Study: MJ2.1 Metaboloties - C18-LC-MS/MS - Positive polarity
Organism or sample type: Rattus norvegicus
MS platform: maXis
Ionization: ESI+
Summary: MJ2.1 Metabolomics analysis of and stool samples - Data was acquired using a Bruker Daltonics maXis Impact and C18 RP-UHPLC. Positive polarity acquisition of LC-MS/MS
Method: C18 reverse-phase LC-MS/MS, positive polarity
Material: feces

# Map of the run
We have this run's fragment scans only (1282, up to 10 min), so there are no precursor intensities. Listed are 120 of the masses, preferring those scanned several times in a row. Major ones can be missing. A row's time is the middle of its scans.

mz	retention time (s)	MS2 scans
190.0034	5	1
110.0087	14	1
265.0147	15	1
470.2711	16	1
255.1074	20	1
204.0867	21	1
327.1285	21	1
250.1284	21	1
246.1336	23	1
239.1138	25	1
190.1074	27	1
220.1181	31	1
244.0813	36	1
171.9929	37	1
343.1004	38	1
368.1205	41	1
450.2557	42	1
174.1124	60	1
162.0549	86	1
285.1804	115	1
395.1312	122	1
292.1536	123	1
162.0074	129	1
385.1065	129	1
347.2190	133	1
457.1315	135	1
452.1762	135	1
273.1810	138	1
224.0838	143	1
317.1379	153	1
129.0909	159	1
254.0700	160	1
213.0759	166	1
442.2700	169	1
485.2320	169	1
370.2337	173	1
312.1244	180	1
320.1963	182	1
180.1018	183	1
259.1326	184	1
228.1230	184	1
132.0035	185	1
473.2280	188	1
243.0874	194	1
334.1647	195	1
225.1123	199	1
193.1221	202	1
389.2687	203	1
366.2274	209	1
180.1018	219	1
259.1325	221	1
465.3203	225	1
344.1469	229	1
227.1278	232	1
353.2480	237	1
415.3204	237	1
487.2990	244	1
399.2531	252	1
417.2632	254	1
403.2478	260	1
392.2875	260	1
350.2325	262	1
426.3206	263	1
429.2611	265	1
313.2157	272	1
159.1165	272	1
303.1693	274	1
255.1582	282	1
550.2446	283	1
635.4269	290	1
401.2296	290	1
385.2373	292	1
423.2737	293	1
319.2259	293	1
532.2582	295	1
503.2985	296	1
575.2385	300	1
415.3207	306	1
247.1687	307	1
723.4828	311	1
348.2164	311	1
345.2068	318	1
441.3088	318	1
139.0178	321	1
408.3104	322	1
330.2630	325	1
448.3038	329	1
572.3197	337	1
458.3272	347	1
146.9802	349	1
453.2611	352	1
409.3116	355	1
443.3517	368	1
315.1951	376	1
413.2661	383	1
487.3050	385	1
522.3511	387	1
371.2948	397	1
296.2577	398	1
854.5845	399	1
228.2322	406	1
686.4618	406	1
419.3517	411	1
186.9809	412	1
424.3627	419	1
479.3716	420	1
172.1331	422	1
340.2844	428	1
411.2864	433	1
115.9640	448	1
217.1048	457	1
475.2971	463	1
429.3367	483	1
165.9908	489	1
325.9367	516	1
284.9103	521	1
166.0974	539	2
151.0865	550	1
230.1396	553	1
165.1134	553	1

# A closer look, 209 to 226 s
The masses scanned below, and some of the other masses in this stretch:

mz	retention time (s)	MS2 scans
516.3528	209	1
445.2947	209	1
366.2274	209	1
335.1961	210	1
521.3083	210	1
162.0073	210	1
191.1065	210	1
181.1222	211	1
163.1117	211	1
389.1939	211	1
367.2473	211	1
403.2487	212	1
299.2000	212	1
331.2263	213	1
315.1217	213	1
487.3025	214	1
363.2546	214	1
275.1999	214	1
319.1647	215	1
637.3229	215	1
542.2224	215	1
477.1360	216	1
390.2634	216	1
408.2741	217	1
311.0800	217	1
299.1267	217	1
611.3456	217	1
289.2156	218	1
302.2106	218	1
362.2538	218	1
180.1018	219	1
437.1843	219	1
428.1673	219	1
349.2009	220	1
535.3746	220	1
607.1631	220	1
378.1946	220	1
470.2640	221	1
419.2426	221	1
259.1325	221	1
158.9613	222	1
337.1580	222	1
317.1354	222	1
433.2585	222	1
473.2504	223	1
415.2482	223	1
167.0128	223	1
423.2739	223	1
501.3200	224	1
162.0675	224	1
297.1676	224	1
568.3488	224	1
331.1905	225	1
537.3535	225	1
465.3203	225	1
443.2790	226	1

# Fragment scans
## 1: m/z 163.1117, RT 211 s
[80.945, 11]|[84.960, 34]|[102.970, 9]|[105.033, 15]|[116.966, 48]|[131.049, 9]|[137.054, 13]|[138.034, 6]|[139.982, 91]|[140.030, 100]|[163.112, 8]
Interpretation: The ion is C11H15O+. Possibly formed in the source. Much of the strong signal is not assigned to this ion.

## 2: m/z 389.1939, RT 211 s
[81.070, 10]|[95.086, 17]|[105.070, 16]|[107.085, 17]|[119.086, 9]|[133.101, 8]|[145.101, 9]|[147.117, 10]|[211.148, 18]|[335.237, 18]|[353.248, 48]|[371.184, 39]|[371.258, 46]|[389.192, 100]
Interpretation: C20H30NaO6+; most likely C20H30O6 as [M+Na]+. No structure assigned. Estimated probability 0.83.
Annotated peaks: 389.192 C20H30NaO6+ precursor | 371.184 C20H28NaO5+ | 211.148 C16H19+ | 147.117 C11H15+ | 145.101 C11H13+ | 133.101 C10H13+ | 119.086 C9H11+ | 107.085 C8H11+ | 105.070 C8H9+ | 95.086 C7H11+ | 81.070 C6H9+

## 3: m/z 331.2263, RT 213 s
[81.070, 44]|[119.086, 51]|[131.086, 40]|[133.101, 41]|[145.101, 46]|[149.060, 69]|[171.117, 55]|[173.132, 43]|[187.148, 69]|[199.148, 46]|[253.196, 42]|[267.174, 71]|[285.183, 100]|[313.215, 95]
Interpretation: The ion is C21H31O3+. Estimated probability 1.00.
Annotated peaks: 313.215 C21H29O2+ | 267.174 C19H23O+ | 253.196 C19H25+ | 199.148 C15H19+ | 187.148 C14H19+ | 173.132 C13H17+ | 171.117 C13H15+ | 149.060 C9H9O2+ | 145.101 C11H13+ | 133.101 C10H13+ | 131.086 C10H11+ | 119.086 C9H11+ | 81.070 C6H9+

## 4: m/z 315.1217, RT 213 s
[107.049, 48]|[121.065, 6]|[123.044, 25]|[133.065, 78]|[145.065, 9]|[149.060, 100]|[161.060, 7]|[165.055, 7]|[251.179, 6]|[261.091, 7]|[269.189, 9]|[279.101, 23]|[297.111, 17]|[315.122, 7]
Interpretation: C18H19O5+; most likely C18H18O5 as [M+H]+. No structure assigned. Estimated probability 0.97. Class: Furanoid lignans.
Chance of each structure for C18H18O5 [M+H]+: 23% 4-Hydroxyenterolactone, O=C1OCC(Cc2cccc(O)c2)C1Cc1ccc(O)c(O)c1 | 20% 4'-Hydroxyenterolactone, O=C1OCC(Cc2ccc(O)c(O)c2)C1Cc1cccc(O)c1 | 6% 5-Hydroxyenterolactone, O=C1OCC(Cc2cccc(O)c2)C1Cc1cc(O)cc(O)c1 | 5% 2'-Hydroxyenterolactone, O=C1OCC(Cc2cccc(O)c2O)C1Cc1cccc(O)c1 | 46% something else
Annotated peaks: 315.122 C18H19O5+ precursor | 297.111 C18H17O4+ | 279.101 C18H15O3+ | 261.091 C18H13O2+ | 165.055 C9H9O3+ | 161.060 C10H9O2+ | 149.060 C9H9O2+ | 145.065 C10H9O+ | 133.065 C9H9O+ | 123.044 C7H7O2+ | 121.065 C8H9O+ | 107.049 C7H7O+

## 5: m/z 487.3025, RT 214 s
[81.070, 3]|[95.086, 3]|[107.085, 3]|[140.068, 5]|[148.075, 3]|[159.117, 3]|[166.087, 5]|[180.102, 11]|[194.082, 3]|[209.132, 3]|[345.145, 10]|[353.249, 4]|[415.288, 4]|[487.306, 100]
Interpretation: Low-mass fragments fit 166.087 C9H12NO2+, 159.117 C12H15+, 107.085 C8H11+, 95.086 C7H11+, 81.070 C6H9+.

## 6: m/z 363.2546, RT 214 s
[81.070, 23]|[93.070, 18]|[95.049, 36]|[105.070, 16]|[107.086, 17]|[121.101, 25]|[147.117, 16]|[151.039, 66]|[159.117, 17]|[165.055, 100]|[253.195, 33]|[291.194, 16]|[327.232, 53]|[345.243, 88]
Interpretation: Tentative composition C22H35O4+. A better scan would help confirm this. Estimated probability 0.71.
Chance of each structure: 7% Dinorhyocholic acid, CC(C(=O)O)C1CCC2C3C(O)C(O)C4CC(O)CCC4(C)C3CCC12C as [M+H-H2O]+ | 6% CC1C(=O)OC2CC3C4CCC5CC(O)C(O)CC5(C)C4CCC3(C)C21 as [M+H]+ | 5% CC(C(=O)O)C1CCC2C3CCC4CC(O)CCC4(C)C3C(=O)CC12C as [M+H]+ | 4% Dinoravicholic acid, CC(C(=O)O)C1C(O)CC2C3C(O)CC4CC(O)CCC4(C)C3CCC21C as [M+H-H2O]+ | 78% something else
Annotated peaks: 345.243 C22H33O3+ | 327.232 C22H31O2+ | 291.194 C18H27O3+ | 253.195 C19H25+ | 165.055 C9H9O3+ | 159.117 C12H15+ | 151.039 C8H7O3+ | 147.117 C11H15+ | 121.101 C9H13+ | 107.086 C8H11+ | 105.070 C8H9+ | 95.049 C6H7O+ | 93.070 C7H9+ | 81.070 C6H9+

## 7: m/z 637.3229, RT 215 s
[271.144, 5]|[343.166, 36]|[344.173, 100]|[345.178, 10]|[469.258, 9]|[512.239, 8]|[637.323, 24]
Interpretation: Tentative composition C34H45N4O8+. This ion alone may not settle the call. Estimated probability 0.67.
Annotated peaks: 637.323 C34H45N4O8+ precursor | 512.239 C27H34N3O7+ | 344.173 C19H24N2O4+• | 343.166 C19H23N2O4+ | 271.144 C16H19N2O2+

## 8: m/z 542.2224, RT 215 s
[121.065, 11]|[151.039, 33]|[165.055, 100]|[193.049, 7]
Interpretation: Tentatively Ligstroside, CC=C1C(OC2OC(CO)C(O)C(O)C2O)OC=C(C(=O)OC)C1CC(=O)OCCc1ccc(O)cc1 or a related isomer (C25H32O12, [M+NH4]+). Estimated probability 0.52. Class: Prenol lipids.
Chance of each structure for C25H32O12 [M+NH4]+: 24% Ligstroside, CC=C1C(OC2OC(CO)C(O)C(O)C2O)OC=C(C(=O)OC)C1CC(=O)OCCc1ccc(O)cc1 | 9% CC=C1C(OC2OC(CO)C(O)C(O)C2O)OC=C(C(=O)OC)C1CC(=O)Oc1ccc(CCO)cc1 | 67% something else
Annotated peaks: 193.049 C10H9O4+ | 165.055 C9H9O3+ | 151.039 C8H7O3+ | 121.065 C8H9O+

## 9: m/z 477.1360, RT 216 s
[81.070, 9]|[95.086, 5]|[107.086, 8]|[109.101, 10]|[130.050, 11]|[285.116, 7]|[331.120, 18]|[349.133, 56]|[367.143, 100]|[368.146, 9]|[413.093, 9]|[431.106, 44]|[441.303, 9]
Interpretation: Low-mass fragments fit 130.050 C5H8NO3+, 109.101 C8H13+, 107.086 C8H11+, 81.070 C6H9+.

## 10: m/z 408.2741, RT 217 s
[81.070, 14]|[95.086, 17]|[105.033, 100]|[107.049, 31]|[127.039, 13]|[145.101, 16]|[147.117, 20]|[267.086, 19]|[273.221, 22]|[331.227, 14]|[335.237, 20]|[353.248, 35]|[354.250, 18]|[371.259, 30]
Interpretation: The ion is C23H38NO5+. Estimated probability 0.95.
Annotated peaks: 331.227 C21H31O3+ | 273.221 C19H29O+ | 147.117 C11H15+ | 145.101 C11H13+ | 127.039 C6H7O3+ | 107.049 C7H7O+ | 105.033 C7H5O+ | 95.086 C7H11+ | 81.070 C6H9+

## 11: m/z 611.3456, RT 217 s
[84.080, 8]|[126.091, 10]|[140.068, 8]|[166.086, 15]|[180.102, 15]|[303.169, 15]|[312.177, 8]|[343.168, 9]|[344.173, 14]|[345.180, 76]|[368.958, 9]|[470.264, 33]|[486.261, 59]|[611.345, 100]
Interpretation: C33H47N4O7+; most likely C33H46N4O7 as [M+H]+. No structure assigned. Estimated probability 0.83. Class: Tetrapyrroles and derivatives.
Chance of each structure for C33H46N4O7 [M+H]+: 9% CCC1C(C=C2NC(Cc3[nH]c(CC4NC(=O)C(C(C)O)=C4C)c(C)c3CCC(=O)O)=C(CCC(=O)O)C2C)NC(=O)C1C | 7% CCC1C(CC2=NC(Cc3[nH]c(CC4NC(=O)C(CCO)=C4C)c(C)c3CCC(=O)O)C(CCC(=O)O)=C2C)NC(=O)C1C (in silico) | 4% CCC1=C(C)C(Cc2[nH]c(Cc3[nH]c(CC4NC(=O)C(C)C4CCO)c(C)c3CCC(=O)O)c(CCC(=O)O)c2C)NC1=O (in silico) | 80% something else
Annotated peaks: 611.345 C33H47N4O7+ precursor | 486.261 C26H36N3O6+ | 470.264 C26H36N3O5+ | 345.180 C19H25N2O4+ | 344.173 C19H24N2O4+• | 343.168 C22H21N3O+• | 312.177 C11H26N3O7+ | 180.102 C10H14NO2+ | 166.086 C9H12NO2+ | 126.091 C7H12NO+ | 84.080 C5H10N+

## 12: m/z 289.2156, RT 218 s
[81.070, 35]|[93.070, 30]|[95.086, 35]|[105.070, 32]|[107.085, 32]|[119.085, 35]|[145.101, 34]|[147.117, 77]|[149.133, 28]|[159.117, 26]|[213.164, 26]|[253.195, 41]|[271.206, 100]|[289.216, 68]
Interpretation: Tentative: Dehydroepiandrosterone (C19H28O2, [M+H]+), CC12CCC3C(CC=C4CC(O)CCC43C)C1CCC2=O, or a close isomer. The spectrum does not separate it from androstanedione (CC12CCC3C(CCC4CC(=O)CCC43C)C1CCC2=O). (Steroids and steroid derivatives).
Annotated peaks: 289.216 C19H29O2+ precursor | 271.206 C19H27O+ | 253.195 C19H25+ | 213.164 C16H21+ | 159.117 C12H15+ | 149.133 C11H17+ | 147.117 C11H15+ | 145.101 C11H13+ | 119.085 C9H11+ | 107.085 C8H11+ | 105.070 C8H9+ | 95.086 C7H11+ | 93.070 C7H9+ | 81.070 C6H9+

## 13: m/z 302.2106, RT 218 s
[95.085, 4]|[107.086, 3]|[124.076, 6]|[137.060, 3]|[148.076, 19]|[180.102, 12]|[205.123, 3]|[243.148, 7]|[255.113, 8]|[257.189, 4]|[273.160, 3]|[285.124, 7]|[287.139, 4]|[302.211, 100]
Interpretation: Tentative composition C19H28NO2+. Estimated probability 0.53.
Annotated peaks: 302.211 C19H28NO2+ precursor | 257.189 C18H25O+ | 205.123 C13H17O2+ | 180.102 C10H14NO2+ | 148.076 C9H10NO+ | 137.060 C8H9O2+ | 124.076 C7H10NO+ | 107.086 C8H11+ | 95.085 C7H11+

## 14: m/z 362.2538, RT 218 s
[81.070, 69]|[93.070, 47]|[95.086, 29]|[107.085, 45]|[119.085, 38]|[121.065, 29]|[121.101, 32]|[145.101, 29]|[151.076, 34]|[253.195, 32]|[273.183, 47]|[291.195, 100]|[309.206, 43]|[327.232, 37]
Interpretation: C18H36NO6+; most likely C18H32O6 as [M+NH4]+. No structure assigned. Estimated probability 0.95.
Annotated peaks: 309.206 C18H29O4+ | 291.195 C18H27O3+ | 151.076 C9H11O2+ | 145.101 C11H13+ | 121.101 C9H13+ | 121.065 C8H9O+ | 119.085 C9H11+ | 107.085 C8H11+ | 95.086 C7H11+ | 93.070 C7H9+ | 81.070 C6H9+

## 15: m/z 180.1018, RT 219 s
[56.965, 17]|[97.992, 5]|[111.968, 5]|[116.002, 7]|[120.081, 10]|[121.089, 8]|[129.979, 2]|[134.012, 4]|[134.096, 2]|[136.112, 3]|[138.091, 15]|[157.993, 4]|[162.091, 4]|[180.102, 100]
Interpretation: The ion is C10H14NO2+. A better scan would help confirm this.

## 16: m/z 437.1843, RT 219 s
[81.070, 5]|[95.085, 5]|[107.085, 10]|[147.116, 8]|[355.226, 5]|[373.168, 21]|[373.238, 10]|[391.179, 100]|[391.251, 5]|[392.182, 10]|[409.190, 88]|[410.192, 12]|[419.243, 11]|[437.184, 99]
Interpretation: Neutral losses: CO to 409.190, CH2O2 to 391.179, CH2O2 + H2O to 373.168. Low-mass fragments fit 147.116 C11H15+, 107.085 C8H11+, 81.070 C6H9+.

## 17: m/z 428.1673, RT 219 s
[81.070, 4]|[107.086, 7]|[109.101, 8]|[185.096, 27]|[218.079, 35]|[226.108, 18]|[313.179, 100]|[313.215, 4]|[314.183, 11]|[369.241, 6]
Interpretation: Low-mass fragments fit 109.101 C8H13+, 107.086 C8H11+. Ranked ion formulas (unconfirmed): C19H30N3O4S2+, score 0.38; C21H27NNaO7+, score 0.10.

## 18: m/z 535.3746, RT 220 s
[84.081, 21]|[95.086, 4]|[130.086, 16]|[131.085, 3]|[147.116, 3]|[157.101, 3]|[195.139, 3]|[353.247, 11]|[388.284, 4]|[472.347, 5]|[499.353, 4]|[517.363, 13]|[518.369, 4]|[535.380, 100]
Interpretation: Neutral losses: H2O to 517.363, 2 H2O to 499.353. Low-mass fragments fit 157.101 C12H13+, 147.116 C11H15+, 131.085 C10H11+, 130.086 C6H12NO2+, 95.086 C7H11+, 84.081 C5H10N+. Possible markers: 84.081 (lysine or pipecolate immonium). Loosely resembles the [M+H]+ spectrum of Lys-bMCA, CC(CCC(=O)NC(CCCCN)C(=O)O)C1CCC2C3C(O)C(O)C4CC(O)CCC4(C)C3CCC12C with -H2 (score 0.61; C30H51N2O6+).

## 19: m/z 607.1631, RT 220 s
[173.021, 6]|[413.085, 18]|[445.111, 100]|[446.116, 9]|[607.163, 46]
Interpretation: C26H32NaO15+; most likely C26H32O15 as [M+Na]+. No structure assigned. Estimated probability 1.00.
Chance of each structure for C26H32O15 [M+Na]+: 6% COC(=O)C1=COC(OC2OC(CO)C(O)C(O)C2O)C2C(CO)C(O)C(OC(=O)C=Cc3ccc(O)c(O)c3)C12 | 5% COC(=O)C1=COC(OC2OC(OC)C(O)C(O)C2O)C2C(CO)C(O)C(OC(=O)C=Cc3ccc(O)c(O)c3)C12 | 89% something else
Annotated peaks: 607.163 C26H32NaO15+ precursor | 445.111 C20H22NaO10+ | 413.085 C19H18NaO9+ | 173.021 C8H6NaO3+

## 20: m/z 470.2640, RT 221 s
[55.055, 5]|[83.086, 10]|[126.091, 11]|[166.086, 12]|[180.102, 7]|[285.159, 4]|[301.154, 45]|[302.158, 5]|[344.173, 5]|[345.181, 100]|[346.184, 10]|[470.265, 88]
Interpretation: Tentative composition C26H36N3O5+. Possibly formed in the source. Estimated probability 0.78.
Annotated peaks: 470.265 C26H36N3O5+ precursor | 345.181 C19H25N2O4+ | 301.154 C17H21N2O3+ | 285.159 C17H21N2O2+ | 180.102 C10H14NO2+ | 166.086 C9H12NO2+ | 126.091 C7H12NO+ | 83.086 C6H11+ | 55.055 C4H7+

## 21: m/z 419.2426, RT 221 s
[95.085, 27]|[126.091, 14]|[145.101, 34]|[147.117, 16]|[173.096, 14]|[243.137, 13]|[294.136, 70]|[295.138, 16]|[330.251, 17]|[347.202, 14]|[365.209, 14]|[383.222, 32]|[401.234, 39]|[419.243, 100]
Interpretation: Tentative composition C24H35O6+. Estimated probability 0.86.
Chance of each structure for C24H34O6 [M+H]+: 15% CC12CCC3C(CCC4CC(O)CCC43CC(=O)O)C1(O)CCC2C1=CC(=O)OC1 | 5% CC(=O)C12CCC(O)CC1(O)CCC1C2CCC2(C)C(C3=CC(=O)OC3)CCC12O | 4% CC12CCC(O)CC1(O)CCC1C2CCC2(C)C(c3ccc(=O)oc3)C(O)CC12O | 3% CC12CCC3C(CCC4(O)CC(O)CCC34C(=O)O)C1(O)CCC2C1=CC(=O)CC1 | 73% something else
Annotated peaks: 419.243 C24H35O6+ precursor | 383.222 C24H31O4+ | 347.202 C24H27O2+ | 243.137 C16H19O2+ | 173.096 C12H13O+ | 147.117 C11H15+ | 145.101 C11H13+ | 95.085 C7H11+

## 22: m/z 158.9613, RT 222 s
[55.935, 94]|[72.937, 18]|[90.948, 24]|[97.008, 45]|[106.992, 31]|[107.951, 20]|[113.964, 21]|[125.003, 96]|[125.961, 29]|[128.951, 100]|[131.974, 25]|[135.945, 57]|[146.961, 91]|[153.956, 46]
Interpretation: Reads as salt cluster ion. Estimated probability 0.80.

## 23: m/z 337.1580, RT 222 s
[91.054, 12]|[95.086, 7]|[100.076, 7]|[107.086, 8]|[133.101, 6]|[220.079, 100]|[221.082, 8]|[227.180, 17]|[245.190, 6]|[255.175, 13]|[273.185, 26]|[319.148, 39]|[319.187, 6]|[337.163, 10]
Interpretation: C17H25N2O3S+; most likely C17H24N2O3S as [M+H]+. No structure assigned. A better scan would help confirm this. Estimated probability 0.71.
Annotated peaks: 319.148 C17H23N2O2S+ | 245.190 C17H25O+ | 220.079 C12H14NOS+ | 133.101 C10H13+ | 107.086 C8H11+ | 100.076 C5H10NO+ | 95.086 C7H11+ | 91.054 C7H7+

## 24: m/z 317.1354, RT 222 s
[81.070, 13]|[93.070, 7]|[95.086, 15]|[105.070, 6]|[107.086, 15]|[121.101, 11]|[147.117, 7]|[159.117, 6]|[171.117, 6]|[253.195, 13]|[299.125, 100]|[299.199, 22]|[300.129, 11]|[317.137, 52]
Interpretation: C16H22NaO5+; most likely C16H22O5 as [M+Na]+. No structure assigned. Estimated probability 0.91.
Annotated peaks: 317.137 C16H22NaO5+ precursor | 299.125 C16H20NaO4+ | 171.117 C13H15+ | 159.117 C12H15+ | 147.117 C11H15+ | 121.101 C9H13+ | 107.086 C8H11+ | 105.070 C8H9+ | 95.086 C7H11+ | 93.070 C7H9+ | 81.070 C6H9+

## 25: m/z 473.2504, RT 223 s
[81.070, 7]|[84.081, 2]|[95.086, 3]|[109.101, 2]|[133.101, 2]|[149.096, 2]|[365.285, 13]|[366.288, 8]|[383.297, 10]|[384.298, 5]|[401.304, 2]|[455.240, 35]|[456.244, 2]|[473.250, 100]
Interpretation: C25H38NaO7+; most likely C25H38O7 as [M+Na]+. No structure assigned. Estimated probability 0.79.
Annotated peaks: 473.250 C25H38NaO7+ precursor | 455.240 C25H36NaO6+ | 149.096 C10H13O+ | 133.101 C10H13+ | 109.101 C8H13+ | 95.086 C7H11+ | 81.070 C6H9+

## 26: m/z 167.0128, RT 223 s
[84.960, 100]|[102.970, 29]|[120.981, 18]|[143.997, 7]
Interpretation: Reads as inorganic or metal-containing ion. Estimated probability 0.80.

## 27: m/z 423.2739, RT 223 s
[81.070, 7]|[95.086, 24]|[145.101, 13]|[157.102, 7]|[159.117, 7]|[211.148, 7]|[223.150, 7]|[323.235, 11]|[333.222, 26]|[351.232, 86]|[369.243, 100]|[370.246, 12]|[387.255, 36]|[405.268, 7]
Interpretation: Level 3: related to the [M+H-H2O]+ ion of 3alpha,6beta,7beta,12alpha-Tetrahydroxy-5beta-cholan-24-oic Acid, CC(CCC(=O)O)C1CCC2C3C(O)C(O)C4CC(O)CCC4(C)C3CC(O)C12C, with +O (+15.9949 Da). 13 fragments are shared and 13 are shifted. That gives C24H39O6+. The formula is firmer than the structure.
Annotated peaks: 387.255 C24H35O4+ | 369.243 C24H33O3+ | 351.232 C24H31O2+ | 333.222 C24H29O+ | 211.148 C16H19+ | 159.117 C12H15+ | 157.102 C12H13+ | 145.101 C11H13+ | 95.086 C7H11+

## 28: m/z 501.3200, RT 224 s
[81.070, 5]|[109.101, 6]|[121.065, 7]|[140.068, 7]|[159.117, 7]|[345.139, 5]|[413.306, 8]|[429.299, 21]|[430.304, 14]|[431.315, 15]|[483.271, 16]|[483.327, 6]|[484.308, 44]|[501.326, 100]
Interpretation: Low-mass fragments fit 159.117 C12H15+, 121.065 C8H9O+, 109.101 C8H13+, 81.070 C6H9+.

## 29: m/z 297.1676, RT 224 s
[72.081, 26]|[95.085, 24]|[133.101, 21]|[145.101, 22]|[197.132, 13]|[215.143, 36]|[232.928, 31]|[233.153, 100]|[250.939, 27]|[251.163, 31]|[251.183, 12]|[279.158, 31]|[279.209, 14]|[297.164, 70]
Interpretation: Neutral losses: H2O to 279.158, CH2O2 to 251.163. Low-mass fragments fit 145.101 C11H13+, 133.101 C10H13+, 95.085 C7H11+, 72.081 C4H10N+.

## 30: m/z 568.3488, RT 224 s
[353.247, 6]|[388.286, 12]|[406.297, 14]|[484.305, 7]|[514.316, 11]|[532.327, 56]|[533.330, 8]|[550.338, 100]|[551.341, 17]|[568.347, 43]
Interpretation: Neutral losses: H2O to 550.338, 2 H2O to 532.327, C6H10O5 to 406.297, C6H12O6 to 388.286. Ranked ion formulas (unconfirmed): C30H50NO9+, score 0.87. Under C30H50NO9+: assigned product ions: 550.338 C30H48NO8+, 532.327 C30H46NO7+, 514.316 C30H44NO6+, 484.305 C29H42NO5+, 406.297 C24H40NO4+, 388.286 C24H38NO3+.

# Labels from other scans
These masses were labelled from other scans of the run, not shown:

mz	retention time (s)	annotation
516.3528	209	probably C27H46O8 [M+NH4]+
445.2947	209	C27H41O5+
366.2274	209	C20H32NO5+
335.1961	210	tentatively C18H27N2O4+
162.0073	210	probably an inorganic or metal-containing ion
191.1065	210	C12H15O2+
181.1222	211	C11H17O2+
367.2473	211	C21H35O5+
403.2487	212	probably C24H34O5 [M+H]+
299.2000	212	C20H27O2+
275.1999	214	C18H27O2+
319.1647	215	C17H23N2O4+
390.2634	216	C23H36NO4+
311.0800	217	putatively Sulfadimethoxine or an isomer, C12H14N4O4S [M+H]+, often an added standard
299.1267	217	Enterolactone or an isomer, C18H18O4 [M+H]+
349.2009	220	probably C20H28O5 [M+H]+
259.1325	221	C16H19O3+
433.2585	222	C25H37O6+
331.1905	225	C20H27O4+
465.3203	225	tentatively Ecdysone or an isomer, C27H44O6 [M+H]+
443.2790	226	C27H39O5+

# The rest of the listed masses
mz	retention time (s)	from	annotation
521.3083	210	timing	probably [M+Na]+ of the molecule that gives 516.3528 (C27H46O8)
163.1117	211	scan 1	probably C11H15O+ (the spectrum may be mixed)
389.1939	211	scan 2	probably C20H30O6 [M+Na]+
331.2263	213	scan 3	C21H31O3+
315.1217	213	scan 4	probably C18H18O5 [M+H]+
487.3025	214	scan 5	unknown
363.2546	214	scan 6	tentatively C22H35O4+
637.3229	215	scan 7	tentatively C34H45N4O8+
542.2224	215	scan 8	tentatively Ligstroside or an isomer, C25H32O12 [M+NH4]+
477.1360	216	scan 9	unknown
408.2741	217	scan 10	C23H38NO5+
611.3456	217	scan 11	probably C33H46N4O7 [M+H]+
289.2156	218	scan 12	tentatively Dehydroepiandrosterone or an isomer, C19H28O2 [M+H]+
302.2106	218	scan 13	tentatively C19H28NO2+
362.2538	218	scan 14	probably C18H32O6 [M+NH4]+
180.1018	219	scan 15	probably C10H14NO2+
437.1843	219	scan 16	unknown
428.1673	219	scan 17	unknown
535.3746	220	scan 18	unknown
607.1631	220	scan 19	probably C26H32O15 [M+Na]+
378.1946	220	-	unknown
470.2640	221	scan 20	tentatively C26H36N3O5+
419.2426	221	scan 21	tentatively C24H35O6+
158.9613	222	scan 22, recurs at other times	probably a salt cluster ion (perhaps background, or a peak's tail)
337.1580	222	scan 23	probably C17H24N2O3S [M+H]+
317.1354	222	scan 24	probably C16H22O5 [M+Na]+
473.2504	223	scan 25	probably C25H38O7 [M+Na]+
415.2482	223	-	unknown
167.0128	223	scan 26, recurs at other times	probably an inorganic or metal-containing ion (perhaps background, or a peak's tail)
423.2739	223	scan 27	C24H39O6+
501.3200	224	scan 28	unknown
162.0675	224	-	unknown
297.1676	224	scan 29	unknown
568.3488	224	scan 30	unknown
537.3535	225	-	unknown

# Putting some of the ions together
- At 209 s, 2 masses probably come from one molecule, C27H46O8: 516.3528 [M+NH4]+ and 521.3083 [M+Na]+.